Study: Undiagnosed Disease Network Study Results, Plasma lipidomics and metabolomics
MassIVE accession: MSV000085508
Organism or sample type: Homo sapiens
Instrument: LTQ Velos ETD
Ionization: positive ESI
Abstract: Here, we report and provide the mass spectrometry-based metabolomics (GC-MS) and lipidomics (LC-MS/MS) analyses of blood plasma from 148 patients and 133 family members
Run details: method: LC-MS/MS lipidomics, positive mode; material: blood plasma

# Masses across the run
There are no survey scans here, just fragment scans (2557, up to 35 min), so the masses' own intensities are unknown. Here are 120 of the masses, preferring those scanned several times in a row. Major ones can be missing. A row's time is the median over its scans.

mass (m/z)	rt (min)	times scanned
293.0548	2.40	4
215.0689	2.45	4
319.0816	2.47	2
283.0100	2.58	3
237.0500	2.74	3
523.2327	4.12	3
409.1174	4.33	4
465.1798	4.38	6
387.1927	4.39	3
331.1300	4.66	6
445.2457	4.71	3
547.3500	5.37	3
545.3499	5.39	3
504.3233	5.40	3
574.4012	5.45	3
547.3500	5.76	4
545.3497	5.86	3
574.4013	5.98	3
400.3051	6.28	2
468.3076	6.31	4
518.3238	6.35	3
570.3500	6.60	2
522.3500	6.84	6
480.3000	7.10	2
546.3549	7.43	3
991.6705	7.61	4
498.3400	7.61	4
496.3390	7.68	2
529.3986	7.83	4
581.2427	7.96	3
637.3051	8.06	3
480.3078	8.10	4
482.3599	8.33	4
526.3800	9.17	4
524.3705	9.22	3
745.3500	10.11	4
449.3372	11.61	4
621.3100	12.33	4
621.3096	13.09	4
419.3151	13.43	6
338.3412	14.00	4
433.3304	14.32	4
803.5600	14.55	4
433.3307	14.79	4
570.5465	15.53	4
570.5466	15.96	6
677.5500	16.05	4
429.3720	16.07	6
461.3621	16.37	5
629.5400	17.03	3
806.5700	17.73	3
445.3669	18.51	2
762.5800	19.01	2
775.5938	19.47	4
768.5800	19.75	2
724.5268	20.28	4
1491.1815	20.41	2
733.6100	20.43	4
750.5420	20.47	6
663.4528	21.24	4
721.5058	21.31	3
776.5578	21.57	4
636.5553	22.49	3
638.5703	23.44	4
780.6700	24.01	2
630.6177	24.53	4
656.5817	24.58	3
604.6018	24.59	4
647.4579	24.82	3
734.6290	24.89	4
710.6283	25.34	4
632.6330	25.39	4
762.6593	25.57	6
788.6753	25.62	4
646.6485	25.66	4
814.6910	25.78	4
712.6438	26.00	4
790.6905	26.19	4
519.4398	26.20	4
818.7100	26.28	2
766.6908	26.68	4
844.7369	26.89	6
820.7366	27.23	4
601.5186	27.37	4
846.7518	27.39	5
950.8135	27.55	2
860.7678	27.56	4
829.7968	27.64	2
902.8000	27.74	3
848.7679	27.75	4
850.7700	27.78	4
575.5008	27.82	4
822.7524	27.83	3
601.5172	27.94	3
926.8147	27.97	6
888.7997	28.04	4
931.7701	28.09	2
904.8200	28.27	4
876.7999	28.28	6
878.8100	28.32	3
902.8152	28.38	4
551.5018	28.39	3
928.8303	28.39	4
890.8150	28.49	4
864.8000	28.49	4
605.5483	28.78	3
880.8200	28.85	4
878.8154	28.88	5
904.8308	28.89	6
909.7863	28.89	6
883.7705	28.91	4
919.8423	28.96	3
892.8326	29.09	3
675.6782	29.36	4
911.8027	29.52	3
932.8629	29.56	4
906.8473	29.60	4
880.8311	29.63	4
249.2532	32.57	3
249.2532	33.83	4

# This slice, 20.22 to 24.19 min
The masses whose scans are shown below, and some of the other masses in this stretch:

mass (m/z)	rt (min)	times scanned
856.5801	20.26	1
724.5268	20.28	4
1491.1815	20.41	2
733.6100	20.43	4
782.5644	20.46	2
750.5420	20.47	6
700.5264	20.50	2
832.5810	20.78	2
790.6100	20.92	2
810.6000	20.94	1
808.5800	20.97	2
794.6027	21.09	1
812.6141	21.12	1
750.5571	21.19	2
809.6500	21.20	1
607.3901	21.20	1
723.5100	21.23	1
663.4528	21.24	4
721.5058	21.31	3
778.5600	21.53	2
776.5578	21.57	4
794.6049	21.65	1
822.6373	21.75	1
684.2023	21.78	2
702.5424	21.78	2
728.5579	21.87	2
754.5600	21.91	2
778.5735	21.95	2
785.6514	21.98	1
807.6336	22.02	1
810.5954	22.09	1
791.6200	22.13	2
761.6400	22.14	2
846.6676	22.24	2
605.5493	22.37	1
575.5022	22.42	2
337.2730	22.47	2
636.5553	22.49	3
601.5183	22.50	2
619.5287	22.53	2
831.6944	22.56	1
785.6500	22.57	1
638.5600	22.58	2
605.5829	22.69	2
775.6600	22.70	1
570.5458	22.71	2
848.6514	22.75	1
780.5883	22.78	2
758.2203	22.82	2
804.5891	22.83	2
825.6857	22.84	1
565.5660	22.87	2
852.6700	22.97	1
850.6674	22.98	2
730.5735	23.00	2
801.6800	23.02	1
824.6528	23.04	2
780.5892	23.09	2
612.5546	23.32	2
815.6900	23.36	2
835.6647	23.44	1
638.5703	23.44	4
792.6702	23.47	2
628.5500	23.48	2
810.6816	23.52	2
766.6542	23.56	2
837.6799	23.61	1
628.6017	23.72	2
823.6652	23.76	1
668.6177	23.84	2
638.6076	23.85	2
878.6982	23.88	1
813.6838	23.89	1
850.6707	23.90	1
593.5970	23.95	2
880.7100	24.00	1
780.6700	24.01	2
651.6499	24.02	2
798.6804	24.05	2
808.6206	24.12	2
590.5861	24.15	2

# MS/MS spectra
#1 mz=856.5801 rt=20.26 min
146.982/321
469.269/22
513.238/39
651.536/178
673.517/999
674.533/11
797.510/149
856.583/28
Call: A weak lead: PC 40:6, C48H84NO8P, [M+Na]+.
Annotated peaks:
146.982 C2H5NaO4P+
651.536 C43H71O4+
797.510 C45H75NaO8P+ loss of C3H9N
856.583 precursor

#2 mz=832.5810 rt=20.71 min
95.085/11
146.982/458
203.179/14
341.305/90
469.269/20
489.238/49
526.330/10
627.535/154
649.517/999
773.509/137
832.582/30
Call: A weak lead: PC 38:4, C46H84NO8P, [M+Na]+.
Annotated peaks:
146.982 C2H5NaO4P+
341.305 C21H41O3+
489.238 C25H39NaO6P+
627.535 C41H71O4+
773.509 C43H75NaO8P+ loss of C3H9N
832.582 precursor

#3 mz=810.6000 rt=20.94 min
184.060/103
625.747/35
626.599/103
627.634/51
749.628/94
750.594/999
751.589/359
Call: Ion C46H85NO8P+, likely [M+H]+ of C46H84NO8P; structure open. This scan alone may not settle the call.
Annotated peaks:
184.060 C8H10NO4+
750.594 C45H83O6P+•
751.589 C44H82NO6P+•

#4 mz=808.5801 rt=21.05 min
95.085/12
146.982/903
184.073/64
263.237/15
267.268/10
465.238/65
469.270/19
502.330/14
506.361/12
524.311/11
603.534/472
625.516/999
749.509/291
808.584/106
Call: Tentative composition C44H84NNaO8P+. Class: Glycerophospholipids.
Annotated peaks:
146.982 C2H5NaO4P+
465.238 C23H39NaO6P+
603.534 C39H71O4+
749.509 C41H75NaO8P+ loss of C3H9N
808.584 precursor

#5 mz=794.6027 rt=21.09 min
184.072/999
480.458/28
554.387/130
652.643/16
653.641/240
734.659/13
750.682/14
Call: ether phosphatidylcholine; PC O-38:5; C46H84NO7P; [M+H]+.

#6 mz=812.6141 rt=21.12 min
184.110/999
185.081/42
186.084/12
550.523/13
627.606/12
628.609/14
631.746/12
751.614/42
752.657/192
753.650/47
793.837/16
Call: Ion C46H87NO8P+, likely [M+H]+ of C46H86NO8P; structure open. This scan alone may not settle the call.
Annotated peaks:
184.110 C6H19NO3P+
185.081 C9H13O4+

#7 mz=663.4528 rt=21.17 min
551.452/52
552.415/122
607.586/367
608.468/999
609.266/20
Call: Ion formula C42H64O4P+; adduct and structure open. This scan alone may not settle the call. Some main peaks are unassigned, so the spectrum may be mixed.

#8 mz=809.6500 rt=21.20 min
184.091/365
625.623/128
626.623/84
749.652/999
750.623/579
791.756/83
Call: Tentative composition C47H90N2O6P+. This scan alone may not settle the call.

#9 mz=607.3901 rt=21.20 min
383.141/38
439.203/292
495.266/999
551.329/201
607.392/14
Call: Ion C38H56O4P+, likely [M+H]+ of C38H55O4P; structure open. Class: Organic phosphoric acids and derivatives.
Chance of each structure for C38H55O4P [M+H]+:
CC(C)(C)c1ccc(OP(=O)(Oc2ccc(C(C)(C)C)cc2C(C)(C)C)Oc2ccc(C(C)(C)C)cc2C(C)(C)C)cc1 (in silico) (16%)
(2-tert-butylphenyl) bis(2,4-ditert-butylphenyl) phosphate, CC(C)(C)c1ccc(OP(=O)(Oc2ccccc2C(C)(C)C)Oc2ccc(C(C)(C)C)cc2C(C)(C)C)c(C(C)(C)C)c1 (4%)
none of these (80%)
Annotated peaks:
439.203 C26H32O4P+ loss of C12H24
495.266 C30H40O4P+ loss of C8H16
551.329 C34H48O4P+ loss of C4H8
607.392 precursor

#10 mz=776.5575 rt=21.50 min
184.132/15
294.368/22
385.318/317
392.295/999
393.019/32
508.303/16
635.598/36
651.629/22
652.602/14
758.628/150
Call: Tentative composition C45H79NO7P+.
Annotated peaks:
392.295 C27H38NO+

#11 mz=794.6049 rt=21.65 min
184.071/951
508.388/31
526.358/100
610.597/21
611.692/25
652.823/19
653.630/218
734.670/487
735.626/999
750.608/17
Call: Tentative composition C46H85NO7P+. This scan alone may not settle the call. Some main peaks are unassigned, so the spectrum may be mixed.

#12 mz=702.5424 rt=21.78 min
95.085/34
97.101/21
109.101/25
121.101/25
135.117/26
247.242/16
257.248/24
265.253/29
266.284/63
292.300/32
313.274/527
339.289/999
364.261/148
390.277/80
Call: Ion formula C39H77NO7P+; adduct and structure open. Class: Glycerophospholipids.
Annotated peaks:
266.284 C18H36N+
313.274 C19H37O3+
339.289 C21H39O3+
364.261 C18H39NO4P+
390.277 C20H41NO4P+

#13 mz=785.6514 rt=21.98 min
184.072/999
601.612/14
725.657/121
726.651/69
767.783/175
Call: Fragments are those of a sphingomyelin. Mass fits SM 40:2;O2, C45H89N2O6P, as [M+H]+.
Annotated peaks:
184.072 C5H15NO4P+
726.651 C44H89NO4P+ loss of CHNO2

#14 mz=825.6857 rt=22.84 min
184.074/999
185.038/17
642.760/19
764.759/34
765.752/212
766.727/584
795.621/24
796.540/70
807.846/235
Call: Level 4: C48H94N2O6P+.
Annotated peaks:
184.074 C5H15NO4P+

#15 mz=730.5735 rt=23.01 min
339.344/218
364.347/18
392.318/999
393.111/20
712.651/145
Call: Ion formula C41H81NO7P+; adduct and structure open. This scan alone may not settle the call.

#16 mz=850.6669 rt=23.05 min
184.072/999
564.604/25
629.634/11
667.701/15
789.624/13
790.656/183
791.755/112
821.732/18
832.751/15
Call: [M+H]+ of PC O-42:5, C50H92NO7P (rule-based lipid annotation). Sum composition; the individual chains are not resolved.

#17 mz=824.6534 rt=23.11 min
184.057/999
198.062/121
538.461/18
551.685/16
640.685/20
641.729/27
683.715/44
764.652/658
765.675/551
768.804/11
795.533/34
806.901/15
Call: Tentative composition C48H91NO7P+. This scan alone may not settle the call.

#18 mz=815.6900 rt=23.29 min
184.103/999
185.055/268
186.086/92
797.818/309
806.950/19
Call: Tentative composition C47H94N2O6P+. The selected precursor is its M+2 isotope peak.

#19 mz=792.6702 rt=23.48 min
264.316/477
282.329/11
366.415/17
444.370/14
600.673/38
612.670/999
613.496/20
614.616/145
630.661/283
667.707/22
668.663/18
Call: Ion formula C48H90NO7+; adduct and structure open. This scan alone may not settle the call.

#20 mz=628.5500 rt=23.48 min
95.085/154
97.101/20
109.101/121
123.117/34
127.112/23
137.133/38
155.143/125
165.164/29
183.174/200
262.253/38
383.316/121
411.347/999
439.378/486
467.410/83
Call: triacylglycerol; TG 34:0; C37H70O6; [M+NH4]+.
Annotated peaks:
95.085 C7H11+
109.101 C8H13+
155.143 C10H19O+
183.174 C12H23O+
383.316 C23H43O4+
411.347 C25H47O4+
439.378 C27H51O4+ loss of C10H23NO2
467.410 C29H55O4+ loss of C8H19NO2

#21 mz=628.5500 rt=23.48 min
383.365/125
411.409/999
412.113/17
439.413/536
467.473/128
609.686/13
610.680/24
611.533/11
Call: Ion formula C37H74NO6+; adduct and structure open. This scan alone may not settle the call.

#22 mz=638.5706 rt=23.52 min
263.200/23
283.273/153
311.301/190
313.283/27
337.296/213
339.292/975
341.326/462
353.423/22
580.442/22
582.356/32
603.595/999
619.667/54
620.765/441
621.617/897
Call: Tentative composition C39H76NO5+. This scan alone may not settle the call. Some main peaks are unassigned, so the spectrum may be mixed.

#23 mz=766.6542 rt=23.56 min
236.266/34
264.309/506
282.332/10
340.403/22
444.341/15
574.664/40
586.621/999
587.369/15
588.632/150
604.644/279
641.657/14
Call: Ion formula C46H88NO7+; adduct and structure open. This scan alone may not settle the call.

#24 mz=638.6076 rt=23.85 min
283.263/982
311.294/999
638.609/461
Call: Tentative composition C40H80NO4+.
Annotated peaks:
283.263 C18H35O2+
311.294 C20H39O2+
638.609 precursor

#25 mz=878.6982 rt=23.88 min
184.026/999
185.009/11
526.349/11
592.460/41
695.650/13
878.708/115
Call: Tentative composition C52H97NO7P+. This scan alone may not settle the call.

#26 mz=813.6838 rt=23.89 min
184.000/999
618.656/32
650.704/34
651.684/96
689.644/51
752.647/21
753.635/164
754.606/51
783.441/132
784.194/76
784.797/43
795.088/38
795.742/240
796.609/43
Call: Likely the lipid SM 42:2;O2 (C47H93N2O6P, [M+H]+). This scan alone may not settle the call.
Annotated peaks:
184.000 C3H7NO6P+

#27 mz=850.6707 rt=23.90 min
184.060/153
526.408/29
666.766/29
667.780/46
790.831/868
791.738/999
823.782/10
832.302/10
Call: Tentative composition C50H93NO7P+. This scan alone may not settle the call. Some main peaks are unassigned, so the spectrum may be mixed.

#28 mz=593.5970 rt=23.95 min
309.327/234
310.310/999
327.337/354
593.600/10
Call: Likely CCCCCCCCCCCCCCCCCC(=O)NCCNC(=O)CCCCCCCCCCCCCCCCC or a close isomer (C38H76N2O2, [M+H]+).
Annotated peaks:
309.327 C20H41N2+
310.310 C20H40NO+
327.337 C20H43N2O+
593.600 precursor

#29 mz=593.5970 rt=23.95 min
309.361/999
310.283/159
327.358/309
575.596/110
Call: Tentative composition C38H77N2O2+. This scan alone may not settle the call. Some main peaks are unassigned, so the spectrum may be mixed.

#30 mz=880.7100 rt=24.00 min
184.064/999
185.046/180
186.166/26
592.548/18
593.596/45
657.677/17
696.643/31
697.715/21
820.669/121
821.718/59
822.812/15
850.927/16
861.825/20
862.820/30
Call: A weak lead: PC 44:2, C52H100NO8P, [M+H-H2O]+. This scan alone may not settle the call.
Annotated peaks:
820.669 C50H93O6P+•

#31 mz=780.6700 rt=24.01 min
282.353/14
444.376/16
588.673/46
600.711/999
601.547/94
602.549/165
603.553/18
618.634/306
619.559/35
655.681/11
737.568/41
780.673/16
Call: Tentative composition C47H90NO7+. This scan alone may not settle the call. Some main peaks are unassigned, so the spectrum may be mixed.

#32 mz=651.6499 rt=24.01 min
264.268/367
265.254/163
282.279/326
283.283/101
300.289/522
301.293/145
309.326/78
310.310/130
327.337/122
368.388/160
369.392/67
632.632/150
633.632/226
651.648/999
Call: Reads as inorganic or metal-containing ion. This scan alone may not settle the call.

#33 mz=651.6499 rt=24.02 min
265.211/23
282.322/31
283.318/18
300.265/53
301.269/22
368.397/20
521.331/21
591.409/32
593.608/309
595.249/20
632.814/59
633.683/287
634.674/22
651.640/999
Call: Reads as inorganic or metal-containing ion. This scan alone may not settle the call.

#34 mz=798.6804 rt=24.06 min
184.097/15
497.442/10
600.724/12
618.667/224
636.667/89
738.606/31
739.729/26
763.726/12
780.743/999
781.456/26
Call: Tentative composition C47H92NO8+. This scan alone may not settle the call. Some main peaks are unassigned, so the spectrum may be mixed.

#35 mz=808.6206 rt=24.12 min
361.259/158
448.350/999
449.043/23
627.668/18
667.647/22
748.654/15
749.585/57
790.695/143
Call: Ion formula C47H87NO7P+; adduct and structure open. This scan alone may not settle the call.

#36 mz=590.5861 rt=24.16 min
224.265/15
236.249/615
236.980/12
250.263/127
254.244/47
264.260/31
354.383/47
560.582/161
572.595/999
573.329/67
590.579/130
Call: Tentative composition C39H76NO2+. This scan alone may not settle the call. Some main peaks are unassigned, so the spectrum may be mixed.

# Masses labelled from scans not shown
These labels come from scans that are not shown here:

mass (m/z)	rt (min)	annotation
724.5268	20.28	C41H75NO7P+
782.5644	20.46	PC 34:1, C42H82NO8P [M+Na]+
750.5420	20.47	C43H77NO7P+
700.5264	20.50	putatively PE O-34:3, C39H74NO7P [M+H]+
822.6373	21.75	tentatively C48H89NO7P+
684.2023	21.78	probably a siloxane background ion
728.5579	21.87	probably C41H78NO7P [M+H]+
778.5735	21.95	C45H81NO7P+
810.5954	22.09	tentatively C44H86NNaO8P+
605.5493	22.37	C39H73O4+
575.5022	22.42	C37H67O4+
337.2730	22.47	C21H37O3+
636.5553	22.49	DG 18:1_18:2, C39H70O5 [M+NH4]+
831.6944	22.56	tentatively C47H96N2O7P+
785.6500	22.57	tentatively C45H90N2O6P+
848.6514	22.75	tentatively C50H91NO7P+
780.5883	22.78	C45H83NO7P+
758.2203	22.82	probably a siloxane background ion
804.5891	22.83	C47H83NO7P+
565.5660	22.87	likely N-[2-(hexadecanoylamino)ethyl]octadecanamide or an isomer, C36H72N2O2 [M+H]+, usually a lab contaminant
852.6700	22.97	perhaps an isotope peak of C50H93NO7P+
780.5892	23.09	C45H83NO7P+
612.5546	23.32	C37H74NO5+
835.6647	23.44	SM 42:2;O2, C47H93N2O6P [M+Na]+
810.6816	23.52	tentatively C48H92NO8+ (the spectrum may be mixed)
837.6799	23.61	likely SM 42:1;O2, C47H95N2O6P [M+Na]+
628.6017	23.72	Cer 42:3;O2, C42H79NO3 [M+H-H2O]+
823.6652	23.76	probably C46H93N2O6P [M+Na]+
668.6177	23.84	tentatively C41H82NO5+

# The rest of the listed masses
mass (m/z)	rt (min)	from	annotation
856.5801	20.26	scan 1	tentatively PC 40:6, C48H84NO8P [M+Na]+
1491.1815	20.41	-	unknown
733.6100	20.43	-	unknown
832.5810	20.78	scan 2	tentatively PC 38:4, C46H84NO8P [M+Na]+
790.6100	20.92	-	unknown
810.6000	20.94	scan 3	probably C46H84NO8P [M+H]+
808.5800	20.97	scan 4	tentatively C44H84NNaO8P+
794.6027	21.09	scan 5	PC O-38:5, C46H84NO7P [M+H]+
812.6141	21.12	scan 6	probably C46H86NO8P [M+H]+
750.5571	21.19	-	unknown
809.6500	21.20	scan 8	tentatively C47H90N2O6P+
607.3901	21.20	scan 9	probably C38H55O4P [M+H]+
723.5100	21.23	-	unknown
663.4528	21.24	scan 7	probably C42H64O4P+ (the spectrum may be mixed)
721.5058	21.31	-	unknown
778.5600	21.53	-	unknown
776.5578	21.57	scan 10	tentatively C45H79NO7P+
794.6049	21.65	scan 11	tentatively C46H85NO7P+ (the spectrum may be mixed)
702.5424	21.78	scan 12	C39H77NO7P+
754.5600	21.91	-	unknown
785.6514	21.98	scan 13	SM 40:2;O2, C45H89N2O6P [M+H]+
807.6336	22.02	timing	probably [M+Na]+ of the molecule that gives 785.6514 (SM 40:2;O2)
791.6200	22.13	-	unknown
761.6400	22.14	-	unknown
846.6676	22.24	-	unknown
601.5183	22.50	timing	probably [M+H-H2O]+ of the molecule that gives 636.5553 (DG 18:1_18:2)
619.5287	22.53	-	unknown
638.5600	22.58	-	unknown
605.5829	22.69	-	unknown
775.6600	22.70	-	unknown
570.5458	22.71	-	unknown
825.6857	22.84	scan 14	C48H94N2O6P+
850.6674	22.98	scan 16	PC O-42:5, C50H92NO7P [M+H]+
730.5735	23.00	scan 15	probably C41H81NO7P+
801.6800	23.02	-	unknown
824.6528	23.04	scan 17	tentatively C48H91NO7P+
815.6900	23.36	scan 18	perhaps an isotope peak of C47H94N2O6P+
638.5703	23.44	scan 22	tentatively C39H76NO5+ (the spectrum may be mixed)
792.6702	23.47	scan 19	probably C48H90NO7+
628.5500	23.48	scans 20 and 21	TG 34:0, C37H70O6 [M+NH4]+
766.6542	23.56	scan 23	probably C46H88NO7+
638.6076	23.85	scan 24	tentatively C40H80NO4+
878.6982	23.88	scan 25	tentatively C52H97NO7P+
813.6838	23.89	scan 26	likely SM 42:2;O2, C47H93N2O6P [M+H]+
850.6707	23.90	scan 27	tentatively C50H93NO7P+ (the spectrum may be mixed)
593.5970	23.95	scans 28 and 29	likely CCCCCCCCCCCCCCCCCC(=O)NCCNC(=O)CCCCCCCCCCCCCCCCC or an isomer, C38H76N2O2 [M+H]+, usually a lab contaminant
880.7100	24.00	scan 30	tentatively PC 44:2, C52H100NO8P [M+H-H2O]+
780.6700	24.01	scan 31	tentatively C47H90NO7+ (the spectrum may be mixed)
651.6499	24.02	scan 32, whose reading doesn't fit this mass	unknown
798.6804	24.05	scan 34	tentatively C47H92NO8+ (the spectrum may be mixed)
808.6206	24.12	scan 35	probably C47H87NO7P+
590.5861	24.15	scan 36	tentatively C39H76NO2+ (the spectrum may be mixed)

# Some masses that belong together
- At 21.98 min, 2 masses probably come from one molecule, SM 40:2;O2 (C45H89N2O6P): 785.6514 [M+H]+ and 807.6336 [M+Na]+.
- At 22.49 min, 2 masses probably come from one molecule, DG 18:1_18:2 (C39H70O5): 636.5553 [M+NH4]+ and 601.5183 [M+H-H2O]+.